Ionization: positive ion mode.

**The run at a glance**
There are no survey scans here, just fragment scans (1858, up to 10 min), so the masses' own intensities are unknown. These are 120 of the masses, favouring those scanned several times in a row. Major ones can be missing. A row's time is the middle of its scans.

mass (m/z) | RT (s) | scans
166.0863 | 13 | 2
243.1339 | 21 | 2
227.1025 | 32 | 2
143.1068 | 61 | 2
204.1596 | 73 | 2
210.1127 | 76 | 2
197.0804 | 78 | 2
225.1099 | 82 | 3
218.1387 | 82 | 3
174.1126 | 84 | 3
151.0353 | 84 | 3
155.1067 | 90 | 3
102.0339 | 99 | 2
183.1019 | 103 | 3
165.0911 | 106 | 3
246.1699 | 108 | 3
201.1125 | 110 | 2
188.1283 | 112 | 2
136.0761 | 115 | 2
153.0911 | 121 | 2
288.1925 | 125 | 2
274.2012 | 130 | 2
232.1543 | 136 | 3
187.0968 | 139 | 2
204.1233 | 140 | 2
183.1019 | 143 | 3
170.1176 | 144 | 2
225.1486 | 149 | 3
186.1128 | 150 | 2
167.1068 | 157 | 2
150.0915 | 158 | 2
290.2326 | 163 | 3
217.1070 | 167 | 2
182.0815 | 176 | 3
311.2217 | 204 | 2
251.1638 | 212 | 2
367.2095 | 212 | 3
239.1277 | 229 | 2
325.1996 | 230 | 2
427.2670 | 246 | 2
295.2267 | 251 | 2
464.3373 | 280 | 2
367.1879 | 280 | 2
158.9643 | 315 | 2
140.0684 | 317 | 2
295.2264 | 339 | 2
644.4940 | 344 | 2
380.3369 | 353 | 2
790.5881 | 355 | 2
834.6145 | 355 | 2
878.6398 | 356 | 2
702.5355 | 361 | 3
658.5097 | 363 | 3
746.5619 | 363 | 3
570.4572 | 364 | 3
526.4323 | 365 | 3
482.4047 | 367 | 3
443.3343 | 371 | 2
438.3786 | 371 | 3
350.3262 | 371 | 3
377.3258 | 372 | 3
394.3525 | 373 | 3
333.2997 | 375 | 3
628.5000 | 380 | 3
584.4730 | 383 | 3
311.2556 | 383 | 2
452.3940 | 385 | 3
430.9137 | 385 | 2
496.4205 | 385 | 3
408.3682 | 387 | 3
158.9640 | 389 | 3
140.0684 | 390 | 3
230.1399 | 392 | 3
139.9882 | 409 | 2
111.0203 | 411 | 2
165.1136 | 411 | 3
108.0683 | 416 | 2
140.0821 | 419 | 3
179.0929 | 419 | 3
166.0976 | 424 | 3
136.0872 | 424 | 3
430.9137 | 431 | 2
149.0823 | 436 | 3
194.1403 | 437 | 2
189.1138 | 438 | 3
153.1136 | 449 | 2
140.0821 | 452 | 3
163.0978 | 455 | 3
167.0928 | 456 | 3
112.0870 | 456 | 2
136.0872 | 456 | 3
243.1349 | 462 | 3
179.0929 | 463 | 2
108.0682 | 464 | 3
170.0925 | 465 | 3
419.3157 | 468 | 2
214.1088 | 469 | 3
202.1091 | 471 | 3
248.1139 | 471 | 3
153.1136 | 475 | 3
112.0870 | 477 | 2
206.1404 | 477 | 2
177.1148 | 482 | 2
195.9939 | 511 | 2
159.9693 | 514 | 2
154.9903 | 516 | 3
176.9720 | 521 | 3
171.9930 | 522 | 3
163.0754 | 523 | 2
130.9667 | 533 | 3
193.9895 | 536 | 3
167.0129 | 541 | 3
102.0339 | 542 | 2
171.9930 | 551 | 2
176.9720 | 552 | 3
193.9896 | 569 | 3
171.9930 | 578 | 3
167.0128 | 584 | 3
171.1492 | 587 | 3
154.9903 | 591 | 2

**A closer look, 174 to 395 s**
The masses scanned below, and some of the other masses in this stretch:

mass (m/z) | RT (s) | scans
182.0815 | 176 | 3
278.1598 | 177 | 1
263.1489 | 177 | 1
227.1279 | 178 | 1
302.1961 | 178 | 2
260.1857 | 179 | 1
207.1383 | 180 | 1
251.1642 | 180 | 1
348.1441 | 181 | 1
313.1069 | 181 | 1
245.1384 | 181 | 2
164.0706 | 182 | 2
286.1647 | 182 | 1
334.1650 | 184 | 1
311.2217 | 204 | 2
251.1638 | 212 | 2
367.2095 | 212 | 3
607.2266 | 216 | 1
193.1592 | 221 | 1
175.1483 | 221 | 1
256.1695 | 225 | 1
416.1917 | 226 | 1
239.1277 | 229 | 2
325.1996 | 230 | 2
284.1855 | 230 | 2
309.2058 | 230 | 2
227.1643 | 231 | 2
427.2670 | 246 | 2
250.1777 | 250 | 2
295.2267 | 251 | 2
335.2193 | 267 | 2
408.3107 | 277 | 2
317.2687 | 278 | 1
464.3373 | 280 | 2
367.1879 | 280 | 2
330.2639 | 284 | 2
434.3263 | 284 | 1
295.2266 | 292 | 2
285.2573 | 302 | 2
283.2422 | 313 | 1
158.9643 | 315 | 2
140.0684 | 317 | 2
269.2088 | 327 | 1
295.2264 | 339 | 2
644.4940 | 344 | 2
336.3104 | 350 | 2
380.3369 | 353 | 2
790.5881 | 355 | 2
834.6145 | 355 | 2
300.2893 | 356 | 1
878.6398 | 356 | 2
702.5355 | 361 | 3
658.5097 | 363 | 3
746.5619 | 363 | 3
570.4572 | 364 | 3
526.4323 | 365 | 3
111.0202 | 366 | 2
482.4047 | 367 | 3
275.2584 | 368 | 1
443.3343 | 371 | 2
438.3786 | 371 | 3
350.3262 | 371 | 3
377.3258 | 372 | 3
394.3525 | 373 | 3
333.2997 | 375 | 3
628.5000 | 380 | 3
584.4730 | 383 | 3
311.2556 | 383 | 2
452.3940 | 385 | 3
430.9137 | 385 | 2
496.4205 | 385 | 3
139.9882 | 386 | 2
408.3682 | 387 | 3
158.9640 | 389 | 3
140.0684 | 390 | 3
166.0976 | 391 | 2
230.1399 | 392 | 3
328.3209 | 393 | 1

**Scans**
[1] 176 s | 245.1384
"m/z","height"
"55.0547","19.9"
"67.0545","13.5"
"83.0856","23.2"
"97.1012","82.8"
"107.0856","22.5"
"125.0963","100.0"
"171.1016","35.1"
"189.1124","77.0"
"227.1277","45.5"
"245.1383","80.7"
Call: The ion is C12H21O5+.
Peak assignments:
55.0547 = C4H7+
67.0545 = C5H7+
83.0856 = C6H11+
97.1012 = C7H13+
107.0856 = C8H11+
125.0963 = C8H13O+
171.1016 = C9H15O3+ loss of C3H6O2
189.1124 = C9H17O4+ loss of C3H4O
227.1277 = C12H19O4+ loss of H2O
245.1383 = precursor

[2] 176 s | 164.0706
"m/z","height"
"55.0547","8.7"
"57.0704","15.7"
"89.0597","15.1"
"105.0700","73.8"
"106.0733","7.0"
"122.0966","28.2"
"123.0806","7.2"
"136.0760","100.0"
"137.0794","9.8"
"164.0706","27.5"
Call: The ion is C9H10NO2+.
Chance of each structure for C9H11NO3 [M+H-H2O]+:
Tyrosine, NC(Cc1ccc(O)cc1)C(=O)O 28%
none of these 72%
Peak assignments:
55.0547 = C4H7+
105.0700 = C8H9+ loss of CHNO2
136.0760 = C8H10NO+ loss of CO
164.0706 = precursor

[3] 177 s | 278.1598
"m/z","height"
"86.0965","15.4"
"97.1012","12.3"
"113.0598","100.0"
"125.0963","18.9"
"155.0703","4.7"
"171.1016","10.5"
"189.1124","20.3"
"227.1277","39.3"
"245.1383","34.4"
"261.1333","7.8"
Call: Tentative composition C12H24NO6+.
Peak assignments:
97.1012 = C7H13+
113.0598 = C6H9O2+
125.0963 = C8H13O+
171.1016 = C9H15O3+
189.1124 = C9H17O4+ loss of C3H7NO2
261.1333 = C12H21O6+ loss of NH3

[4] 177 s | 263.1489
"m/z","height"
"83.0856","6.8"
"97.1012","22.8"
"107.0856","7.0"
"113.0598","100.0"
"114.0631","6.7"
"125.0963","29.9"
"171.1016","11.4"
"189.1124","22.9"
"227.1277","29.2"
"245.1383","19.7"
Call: Ion C12H23O6+, likely [M+H]+ of C12H22O6; structure open.
Peak assignments:
83.0856 = C6H11+
97.1012 = C7H13+
107.0856 = C8H11+
113.0598 = C6H9O2+
125.0963 = C8H13O+
171.1016 = C9H15O3+ loss of C3H8O3
189.1124 = C9H17O4+ loss of C3H6O2
227.1277 = C12H19O4+ loss of 2 H2O
245.1383 = C12H21O5+ loss of H2O

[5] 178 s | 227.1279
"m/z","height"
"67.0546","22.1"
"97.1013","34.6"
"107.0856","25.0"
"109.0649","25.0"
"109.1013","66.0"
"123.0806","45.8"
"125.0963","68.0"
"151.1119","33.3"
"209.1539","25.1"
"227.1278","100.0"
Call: Elutes with scan 4, and together they fit one molecule, C12H22O6, as [M+H]+ there and [M+H-2H2O]+ here. So this ion is probably C12H19O4+.
Peak assignments:
67.0546 = C5H7+
97.1013 = C7H13+
107.0856 = C8H11+
109.0649 = C7H9O+
109.1013 = C8H13+
123.0806 = C8H11O+
125.0963 = C8H13O+
151.1119 = C10H15O+ loss of C2H4O3
227.1278 = precursor

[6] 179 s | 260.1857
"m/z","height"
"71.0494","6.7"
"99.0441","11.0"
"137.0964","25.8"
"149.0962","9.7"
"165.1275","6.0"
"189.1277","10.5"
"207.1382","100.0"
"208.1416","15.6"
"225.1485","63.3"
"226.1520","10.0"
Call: Ion C13H26NO4+, likely [M+NH4]+ of C13H22O4; structure open.
Peak assignments:
71.0494 = C4H7O+
99.0441 = C5H7O2+
137.0964 = C9H13O+
149.0962 = C10H13O+
165.1275 = C11H17O+
189.1277 = C13H17O+
207.1382 = C13H19O2+ loss of 2 H2O + NH3
225.1485 = C13H21O3+ loss of H2O + NH3

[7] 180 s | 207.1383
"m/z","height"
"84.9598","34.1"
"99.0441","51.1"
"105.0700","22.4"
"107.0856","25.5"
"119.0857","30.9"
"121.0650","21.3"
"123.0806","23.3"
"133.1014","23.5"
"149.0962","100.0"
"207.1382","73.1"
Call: Appears at about the same time as scan 6, and together they fit one molecule, C13H22O4, as [M+NH4]+ there and [M+H-2H2O]+ here. That would make the ion C13H19O2+.
Peak assignments:
99.0441 = C5H7O2+
105.0700 = C8H9+
107.0856 = C8H11+
119.0857 = C9H11+ loss of C4H8O2
121.0650 = C8H9O+ loss of C5H10O
123.0806 = C8H11O+ loss of C5H8O
133.1014 = C10H13+ loss of C3H6O2
149.0962 = C10H13O+ loss of C3H6O
207.1382 = precursor

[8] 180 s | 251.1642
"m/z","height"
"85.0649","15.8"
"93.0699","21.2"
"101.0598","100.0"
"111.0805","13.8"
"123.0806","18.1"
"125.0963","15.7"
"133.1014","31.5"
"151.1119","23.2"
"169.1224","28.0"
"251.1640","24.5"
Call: The ion is C15H23O3+.
Peak assignments:
85.0649 = C5H9O+
93.0699 = C7H9+
101.0598 = C5H9O2+
111.0805 = C7H11O+
123.0806 = C8H11O+
125.0963 = C8H13O+
133.1014 = C10H13+
151.1119 = C10H15O+
169.1224 = C10H17O2+ loss of C5H6O
251.1640 = precursor

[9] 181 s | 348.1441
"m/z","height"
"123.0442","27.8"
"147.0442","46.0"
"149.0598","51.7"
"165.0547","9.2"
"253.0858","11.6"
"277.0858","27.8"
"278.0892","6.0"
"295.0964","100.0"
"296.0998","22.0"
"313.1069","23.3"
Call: Ion C18H22NO6+, likely [M+NH4]+ of C18H18O6; structure open.
Chance of each structure for C18H18O6 [M+NH4]+:
O=C(O)CC(c1cccc(O)c1)C(CC(=O)O)c1cccc(O)c1 (in silico) 12%
O=C(O)CCc1ccc(Oc2cc(CCC(=O)O)ccc2O)cc1 4%
none of these 84%
Peak assignments:
123.0442 = C7H7O2+
147.0442 = C9H7O2+
149.0598 = C9H9O2+
165.0547 = C9H9O3+
253.0858 = C16H13O3+
277.0858 = C18H13O3+
295.0964 = C18H15O4+ loss of 2 H2O + NH3
313.1069 = C18H17O5+ loss of H2O + NH3

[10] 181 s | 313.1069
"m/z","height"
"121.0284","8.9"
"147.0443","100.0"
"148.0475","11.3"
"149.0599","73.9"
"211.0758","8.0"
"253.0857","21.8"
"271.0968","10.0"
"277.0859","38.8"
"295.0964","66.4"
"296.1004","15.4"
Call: Appears at about the same time as scan 9, and together they fit one molecule, C18H18O6, as [M+NH4]+ there and [M+H-H2O]+ here. That would make the ion C18H17O5+.
Peak assignments:
121.0284 = C7H5O2+
147.0443 = C9H7O2+
149.0599 = C9H9O2+
211.0758 = C14H11O2+
253.0857 = C16H13O3+ loss of C2H4O2
271.0968 = C16H15O4+ loss of C2H2O
277.0859 = C18H13O3+ loss of 2 H2O
295.0964 = C18H15O4+ loss of H2O

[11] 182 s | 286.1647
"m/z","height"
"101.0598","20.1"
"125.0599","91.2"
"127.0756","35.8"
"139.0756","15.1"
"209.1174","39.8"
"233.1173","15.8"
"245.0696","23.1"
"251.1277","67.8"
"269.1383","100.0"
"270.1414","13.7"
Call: Ion C14H24NO5+, likely [M+NH4]+ of C14H20O5; structure open.
Peak assignments:
101.0598 = C5H9O2+
125.0599 = C7H9O2+
127.0756 = C7H11O2+
139.0756 = C8H11O2+
209.1174 = C12H17O3+ loss of C2H7NO2
233.1173 = C14H17O3+ loss of 2 H2O + NH3
251.1277 = C14H19O4+ loss of H2O + NH3
269.1383 = C14H21O5+ loss of NH3

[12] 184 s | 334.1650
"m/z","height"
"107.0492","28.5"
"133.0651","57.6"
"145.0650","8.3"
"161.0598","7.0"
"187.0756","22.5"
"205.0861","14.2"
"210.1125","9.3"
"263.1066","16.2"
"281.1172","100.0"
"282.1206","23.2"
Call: Ion C18H24NO5+, likely [M+NH4]+ of C18H20O5; structure open.
Peak assignments:
107.0492 = C7H7O+
133.0651 = C9H9O+
145.0650 = C10H9O+
161.0598 = C10H9O2+
187.0756 = C12H11O2+
205.0861 = C12H13O3+
210.1125 = C11H16NO3+
263.1066 = C18H15O2+
281.1172 = C18H17O3+ loss of 2 H2O + NH3

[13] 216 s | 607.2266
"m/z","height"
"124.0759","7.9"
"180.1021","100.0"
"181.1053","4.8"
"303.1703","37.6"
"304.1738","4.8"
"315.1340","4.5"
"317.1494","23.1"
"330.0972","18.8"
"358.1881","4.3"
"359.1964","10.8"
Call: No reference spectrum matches. Tentative formulas, best first: C30H36N2NaO10+, score 0.21. By mass alone: 124.0759 C7H10NO+.

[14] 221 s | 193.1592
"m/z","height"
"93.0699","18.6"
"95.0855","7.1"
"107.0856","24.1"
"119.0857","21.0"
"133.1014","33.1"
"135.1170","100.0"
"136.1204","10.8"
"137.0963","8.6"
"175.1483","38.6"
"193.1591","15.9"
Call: Ion C13H21O+, likely [M+H]+ of C13H20O; structure open.
Chance of each structure for C13H20O [M+H]+:
Ionone, CC(=O)C=CC1C(C)=CCCC1(C)C 5%
1-(3-methyl-6-prop-1-en-2-ylcyclohex-2-en-1-yl)propan-2-one, C=C(C)C1CCC(C)=CC1CC(C)=O 5%
pseudoionone, CC(=O)C=CC=C(C)CCC=C(C)C 4%
none of these 86%
Peak assignments:
93.0699 = C7H9+
95.0855 = C7H11+ loss of C6H10O
107.0856 = C8H11+ loss of C5H10O
119.0857 = C9H11+ loss of C4H10O
133.1014 = C10H13+ loss of C3H8O
135.1170 = C10H15+ loss of C3H6O
137.0963 = C9H13O+ loss of C4H8
175.1483 = C13H19+ loss of H2O
193.1591 = precursor

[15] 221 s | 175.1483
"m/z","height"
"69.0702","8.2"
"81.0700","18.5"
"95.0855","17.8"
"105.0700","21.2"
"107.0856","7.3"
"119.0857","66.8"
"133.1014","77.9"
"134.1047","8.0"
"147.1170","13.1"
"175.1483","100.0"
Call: Elutes with scan 14, and the two masses fit one molecule, C13H20O, as [M+H]+ there and [M+H-H2O]+ here. The ion is then C13H19+.
Peak assignments:
69.0702 = C5H9+
81.0700 = C6H9+ loss of C7H10
95.0855 = C7H11+ loss of C6H8
105.0700 = C8H9+ loss of C5H10
107.0856 = C8H11+ loss of C5H8
119.0857 = C9H11+ loss of C4H8
133.1014 = C10H13+ loss of C3H6
147.1170 = C11H15+ loss of C2H4
175.1483 = precursor

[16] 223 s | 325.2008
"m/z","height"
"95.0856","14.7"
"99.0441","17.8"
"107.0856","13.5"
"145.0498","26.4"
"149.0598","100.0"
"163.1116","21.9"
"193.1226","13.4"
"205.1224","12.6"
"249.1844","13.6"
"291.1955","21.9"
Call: Ion C18H29O5+, likely [M+H]+ of C18H28O5; structure open. Likely class: Benzene and substituted derivatives.
Chance of each structure for C18H28O5 [M+H]+:
2-[2-[2-(2-methylbutoxy)ethoxy]ethoxy]ethyl benzoate, CCC(C)COCCOCCOCCOC(=O)c1ccccc1 7%
2-[2-(2-pentoxyethoxy)ethoxy]ethyl benzoate, CCCCCOCCOCCOCCOC(=O)c1ccccc1 3%
none of these 90%
Peak assignments:
95.0856 = C7H11+
99.0441 = C5H7O2+
107.0856 = C8H11+
145.0498 = C6H9O4+
149.0598 = C9H9O2+
163.1116 = C11H15O+
193.1226 = C12H17O2+
205.1224 = C13H17O2+
249.1844 = C16H25O2+ loss of C2H4O3

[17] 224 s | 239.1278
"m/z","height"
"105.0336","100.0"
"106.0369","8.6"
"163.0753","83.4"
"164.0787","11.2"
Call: Ion C13H19O4+, likely [M+H]+ of C13H18O4; structure open. Likely class: Benzene and substituted derivatives.
Peak assignments:
105.0336 = C7H5O+
163.0753 = C10H11O2+ loss of C3H8O2

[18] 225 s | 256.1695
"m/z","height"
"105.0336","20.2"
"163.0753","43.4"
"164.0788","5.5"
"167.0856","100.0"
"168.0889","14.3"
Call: The ion is C17H22NO+. Likely class: Benzene and substituted derivatives.
Peak assignments:
105.0336 = C7H5O+
167.0856 = C13H11+ loss of C4H11NO

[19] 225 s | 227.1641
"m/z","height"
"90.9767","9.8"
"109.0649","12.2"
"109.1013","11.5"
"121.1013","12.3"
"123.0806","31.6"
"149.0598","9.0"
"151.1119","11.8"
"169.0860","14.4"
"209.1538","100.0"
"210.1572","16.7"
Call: The ion is C13H23O3+.
Peak assignments:
109.0649 = C7H9O+
109.1013 = C8H13+
121.1013 = C9H13+
123.0806 = C8H11O+
151.1119 = C10H15O+ loss of C3H8O2
169.0860 = C9H13O3+ loss of C4H10
209.1538 = C13H21O2+ loss of H2O

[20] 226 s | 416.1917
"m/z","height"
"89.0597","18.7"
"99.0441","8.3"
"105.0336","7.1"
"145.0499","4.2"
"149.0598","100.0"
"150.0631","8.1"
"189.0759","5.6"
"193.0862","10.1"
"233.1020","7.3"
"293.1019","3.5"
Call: Ion C19H30NO9+, likely [M+NH4]+ of C19H26O9; structure open. Likely class: Benzene and substituted derivatives.
Chance of each structure for C19H26O9 [M+NH4]+:
O=C(CCC(=O)OCCOCCOC(=O)c1ccccc1)OCCOCCO (in silico) 21%
none of these 79%
Peak assignments:
89.0597 = C4H9O2+
99.0441 = C5H7O2+
105.0336 = C7H5O+
145.0499 = C6H9O4+
149.0598 = C9H9O2+
189.0759 = C8H13O5+
193.0862 = C11H13O3+
233.1020 = C10H17O6+

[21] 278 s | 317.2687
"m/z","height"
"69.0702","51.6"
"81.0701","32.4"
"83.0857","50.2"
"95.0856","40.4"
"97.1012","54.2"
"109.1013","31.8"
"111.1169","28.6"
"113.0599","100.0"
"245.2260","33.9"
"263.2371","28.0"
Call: Ion C18H37O4+, likely [M+H]+ of C18H36O4; structure open. Likely class: Fatty Acyls.
Peak assignments:
69.0702 = C5H9+
81.0701 = C6H9+
83.0857 = C6H11+
95.0856 = C7H11+
97.1012 = C7H13+
109.1013 = C8H13+
111.1169 = C8H15+
113.0599 = C6H9O2+
245.2260 = C18H29+
263.2371 = C18H31O+ loss of 3 H2O

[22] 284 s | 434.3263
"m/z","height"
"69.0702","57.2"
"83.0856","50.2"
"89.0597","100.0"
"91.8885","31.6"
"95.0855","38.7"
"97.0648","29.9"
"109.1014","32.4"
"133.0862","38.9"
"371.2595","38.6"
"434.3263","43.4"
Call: The ion is C26H44NO4+.
Peak assignments:
69.0702 = C5H9+
83.0856 = C6H11+
95.0855 = C7H11+
97.0648 = C6H9O+
109.1014 = C8H13+
371.2595 = C24H35O3+
434.3263 = precursor

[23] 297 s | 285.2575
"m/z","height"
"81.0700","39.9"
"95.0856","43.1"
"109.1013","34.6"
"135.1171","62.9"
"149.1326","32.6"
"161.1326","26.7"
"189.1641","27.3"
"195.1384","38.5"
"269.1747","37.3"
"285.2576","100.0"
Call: The ion is C21H33+.
Chance of each structure:
pregnanediol, CC(O)C1CCC2C3CCC4CC(O)CCC4(C)C3CCC12C as [M+H-2H2O]+ 13%
CC=C1CCC2C3CCC4CC(O)CCC4(C)C3CCC12C as [M+H-H2O]+ 3%
none of these 84%
Peak assignments:
81.0700 = C6H9+
95.0856 = C7H11+
109.1013 = C8H13+
135.1171 = C10H15+
149.1326 = C11H17+
161.1326 = C12H17+
189.1641 = C14H21+ loss of C7H12
285.2576 = precursor

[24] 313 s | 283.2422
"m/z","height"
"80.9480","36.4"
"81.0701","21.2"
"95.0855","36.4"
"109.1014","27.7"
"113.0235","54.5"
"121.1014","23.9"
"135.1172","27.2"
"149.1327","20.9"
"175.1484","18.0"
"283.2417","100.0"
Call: The ion is C21H31+. Another ion of the same compound would help confirm this.
Peak assignments:
81.0701 = C6H9+
95.0855 = C7H11+
109.1014 = C8H13+
121.1014 = C9H13+
135.1172 = C10H15+
149.1327 = C11H17+
175.1484 = C13H19+
283.2417 = precursor

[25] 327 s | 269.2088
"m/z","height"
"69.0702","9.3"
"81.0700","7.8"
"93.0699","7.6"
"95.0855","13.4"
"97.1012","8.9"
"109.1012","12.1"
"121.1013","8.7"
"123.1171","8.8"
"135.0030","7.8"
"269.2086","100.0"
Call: Ion C14H30NaO3+, likely [M+Na]+ of C14H30O3; structure open. Another ion of the same compound would help confirm this.
Peak assignments:
69.0702 = C5H9+
81.0700 = C6H9+
93.0699 = C7H9+
95.0855 = C7H11+
97.1012 = C7H13+
109.1012 = C8H13+
121.1013 = C9H13+
123.1171 = C9H15+
269.2086 = precursor

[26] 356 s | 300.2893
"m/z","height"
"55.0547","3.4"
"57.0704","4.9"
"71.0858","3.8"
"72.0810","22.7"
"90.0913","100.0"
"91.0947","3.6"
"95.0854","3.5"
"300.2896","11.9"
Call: Level 3: related to the [M+H]+ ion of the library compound, CCCCCCCCCCCCCC(=O)NC(CCC)C(=O)O, with -CO (-27.9949 Da). That gives C18H37NO2 ([M+H]+). Treat the relationship as a lead only.
Peak assignments:
55.0547 = C4H7+
57.0704 = C4H9+
71.0858 = C5H11+
72.0810 = C4H10N+
90.0913 = C4H12NO+
95.0854 = C7H11+
300.2896 = precursor

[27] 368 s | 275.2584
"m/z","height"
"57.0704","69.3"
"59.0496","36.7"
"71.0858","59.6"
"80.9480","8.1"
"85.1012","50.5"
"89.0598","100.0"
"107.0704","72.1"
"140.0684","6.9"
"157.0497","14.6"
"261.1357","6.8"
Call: Tentatively 2-(2-dodecoxyethoxy)ethanol, CCCCCCCCCCCCOCCOCCO or a related isomer (C16H34O3, [M+H]+). Likely class: Organooxygen compounds.
Peak assignments:
57.0704 = C4H9+
59.0496 = C3H7O+
71.0858 = C5H11+
85.1012 = C6H13+
107.0704 = C4H11O3+

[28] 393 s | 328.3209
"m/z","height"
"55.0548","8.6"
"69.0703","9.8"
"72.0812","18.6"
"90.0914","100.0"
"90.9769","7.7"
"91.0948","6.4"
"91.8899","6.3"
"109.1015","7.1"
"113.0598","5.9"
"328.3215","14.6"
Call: Ion C20H42NO2+, likely [M+H]+ of C20H41NO2; structure open.
Peak assignments:
55.0548 = C4H7+
69.0703 = C5H9+
72.0812 = C4H10N+
90.0914 = C4H12NO+
109.1015 = C8H13+
113.0598 = C6H9O2+
328.3215 = precursor

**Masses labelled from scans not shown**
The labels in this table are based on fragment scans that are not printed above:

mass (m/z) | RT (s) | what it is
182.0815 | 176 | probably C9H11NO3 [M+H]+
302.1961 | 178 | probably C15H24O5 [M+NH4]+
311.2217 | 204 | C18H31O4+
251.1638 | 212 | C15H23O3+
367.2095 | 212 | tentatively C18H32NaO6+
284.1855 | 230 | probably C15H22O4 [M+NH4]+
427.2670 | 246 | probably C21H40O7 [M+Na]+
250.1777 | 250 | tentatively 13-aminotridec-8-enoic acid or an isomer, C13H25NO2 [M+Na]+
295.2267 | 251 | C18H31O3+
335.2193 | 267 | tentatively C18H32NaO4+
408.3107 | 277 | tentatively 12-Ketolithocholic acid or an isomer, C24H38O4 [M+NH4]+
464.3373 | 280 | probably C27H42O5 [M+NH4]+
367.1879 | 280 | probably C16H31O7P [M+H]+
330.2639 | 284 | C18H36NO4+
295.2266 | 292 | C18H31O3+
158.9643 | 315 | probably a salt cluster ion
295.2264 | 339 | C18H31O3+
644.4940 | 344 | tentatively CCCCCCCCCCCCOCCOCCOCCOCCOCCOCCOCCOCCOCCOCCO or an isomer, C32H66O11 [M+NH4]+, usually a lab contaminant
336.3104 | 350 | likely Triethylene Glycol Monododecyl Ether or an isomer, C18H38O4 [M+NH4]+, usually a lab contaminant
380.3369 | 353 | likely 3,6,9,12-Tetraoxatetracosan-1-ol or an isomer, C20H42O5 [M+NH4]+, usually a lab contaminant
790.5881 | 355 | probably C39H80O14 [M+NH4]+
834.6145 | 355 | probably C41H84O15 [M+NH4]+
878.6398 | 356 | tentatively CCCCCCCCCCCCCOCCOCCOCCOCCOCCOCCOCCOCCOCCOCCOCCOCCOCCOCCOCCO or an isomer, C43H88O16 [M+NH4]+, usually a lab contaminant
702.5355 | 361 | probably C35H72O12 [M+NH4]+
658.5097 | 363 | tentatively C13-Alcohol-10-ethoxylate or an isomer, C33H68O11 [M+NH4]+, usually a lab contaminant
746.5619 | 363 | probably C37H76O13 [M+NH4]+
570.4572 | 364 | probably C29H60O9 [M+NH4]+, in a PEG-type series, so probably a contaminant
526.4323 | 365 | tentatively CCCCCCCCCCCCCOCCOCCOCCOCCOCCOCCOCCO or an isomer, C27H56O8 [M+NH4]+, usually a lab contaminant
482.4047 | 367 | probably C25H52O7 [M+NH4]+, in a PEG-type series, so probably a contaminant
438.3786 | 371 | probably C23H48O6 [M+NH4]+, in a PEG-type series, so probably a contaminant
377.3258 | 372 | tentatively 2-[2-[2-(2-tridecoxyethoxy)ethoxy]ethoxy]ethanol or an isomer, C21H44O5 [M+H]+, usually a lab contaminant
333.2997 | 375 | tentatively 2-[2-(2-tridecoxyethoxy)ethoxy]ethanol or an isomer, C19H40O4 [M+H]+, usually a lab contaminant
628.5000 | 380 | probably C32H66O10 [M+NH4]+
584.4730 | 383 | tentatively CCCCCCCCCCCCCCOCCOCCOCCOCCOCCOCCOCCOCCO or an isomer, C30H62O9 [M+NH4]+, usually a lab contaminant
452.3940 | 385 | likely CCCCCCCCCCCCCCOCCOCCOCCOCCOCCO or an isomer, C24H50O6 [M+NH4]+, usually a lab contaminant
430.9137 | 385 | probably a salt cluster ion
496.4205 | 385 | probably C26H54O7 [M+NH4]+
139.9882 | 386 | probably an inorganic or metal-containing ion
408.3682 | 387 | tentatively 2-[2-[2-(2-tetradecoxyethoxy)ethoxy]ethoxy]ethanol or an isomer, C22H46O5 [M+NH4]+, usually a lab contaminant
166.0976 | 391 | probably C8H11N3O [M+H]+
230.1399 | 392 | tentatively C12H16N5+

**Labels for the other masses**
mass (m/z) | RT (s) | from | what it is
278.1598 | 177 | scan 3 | tentatively C12H24NO6+
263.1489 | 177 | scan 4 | probably C12H22O6 [M+H]+
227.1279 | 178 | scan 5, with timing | probably [M+H-2H2O]+ of the molecule that gives 263.1489 (C12H22O6)
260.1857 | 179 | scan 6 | probably C13H22O4 [M+NH4]+
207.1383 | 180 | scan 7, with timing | probably [M+H-2H2O]+ of the molecule that gives 260.1857 (C13H22O4)
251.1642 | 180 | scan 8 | C15H23O3+
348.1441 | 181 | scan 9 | probably C18H18O6 [M+NH4]+
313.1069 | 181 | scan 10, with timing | probably [M+H-H2O]+ of the molecule that gives 348.1441 (C18H18O6)
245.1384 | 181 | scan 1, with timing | probably [M+H-H2O]+ of the molecule that gives 263.1489 (C12H22O6)
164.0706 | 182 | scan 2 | C9H10NO2+
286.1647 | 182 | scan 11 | probably C14H20O5 [M+NH4]+
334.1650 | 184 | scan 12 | probably C18H20O5 [M+NH4]+
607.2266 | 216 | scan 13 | unknown
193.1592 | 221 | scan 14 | probably C13H20O [M+H]+
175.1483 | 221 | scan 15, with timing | probably [M+H-H2O]+ of the molecule that gives 193.1592 (C13H20O)
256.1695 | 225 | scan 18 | C17H22NO+
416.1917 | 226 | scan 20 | probably C19H26O9 [M+NH4]+
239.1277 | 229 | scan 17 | probably C13H18O4 [M+H]+
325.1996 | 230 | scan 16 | probably C18H28O5 [M+H]+
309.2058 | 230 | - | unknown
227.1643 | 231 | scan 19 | C13H23O3+
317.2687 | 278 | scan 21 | probably C18H36O4 [M+H]+
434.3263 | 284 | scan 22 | C26H44NO4+
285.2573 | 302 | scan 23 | C21H33+
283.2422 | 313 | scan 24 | probably C21H31+
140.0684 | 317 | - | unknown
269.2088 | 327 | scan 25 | probably C14H30O3 [M+Na]+
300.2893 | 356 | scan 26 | probably C18H37NO2 [M+H]+
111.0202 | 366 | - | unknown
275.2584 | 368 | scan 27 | tentatively 2-(2-dodecoxyethoxy)ethanol or an isomer, C16H34O3 [M+H]+, usually a lab contaminant
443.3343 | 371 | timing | probably [M+Na]+ of the molecule that gives 438.3786 (C23H48O6), in a PEG-type series, so probably a contaminant
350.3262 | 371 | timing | probably [M+NH4]+ of the molecule that gives 333.2997 (tentatively 2-[2-(2-tridecoxyethoxy)ethoxy]ethanol or an isomer), usually a lab contaminant
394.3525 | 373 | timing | probably [M+NH4]+ of the molecule that gives 377.3258 (C21H44O5), usually a lab contaminant
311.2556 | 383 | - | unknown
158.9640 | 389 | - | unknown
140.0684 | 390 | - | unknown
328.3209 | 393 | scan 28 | probably C20H41NO2 [M+H]+

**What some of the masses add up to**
- At 177 s, 3 masses probably come from one molecule, C12H22O6: 263.1489 [M+H]+, 245.1384 [M+H-H2O]+ and 227.1279 [M+H-2H2O]+.
- At 179 s, 2 masses probably come from one molecule, C13H22O4: 260.1857 [M+NH4]+ and 207.1383 [M+H-2H2O]+.
- At 181 s, 2 masses probably come from one molecule, C18H18O6: 348.1441 [M+NH4]+ and 313.1069 [M+H-H2O]+.
- At 221 s, 2 masses probably come from one molecule, C13H20O: 193.1592 [M+H]+ and 175.1483 [M+H-H2O]+.
- At 371 s, 2 masses probably come from one molecule, C23H48O6, in a PEG-type series, so probably a contaminant: 438.3786 [M+NH4]+ and 443.3343 [M+Na]+.
- At 372 s, 2 masses probably come from one molecule, tentatively 2-[2-[2-(2-tridecoxyethoxy)ethoxy]ethoxy]ethanol or an isomer (C21H44O5), usually a lab contaminant: 377.3258 [M+H]+ and 394.3525 [M+NH4]+.
- At 375 s, 2 masses probably come from one molecule, tentatively 2-[2-(2-tridecoxyethoxy)ethoxy]ethanol or an isomer (C19H40O4), usually a lab contaminant: 333.2997 [M+H]+ and 350.3262 [M+NH4]+.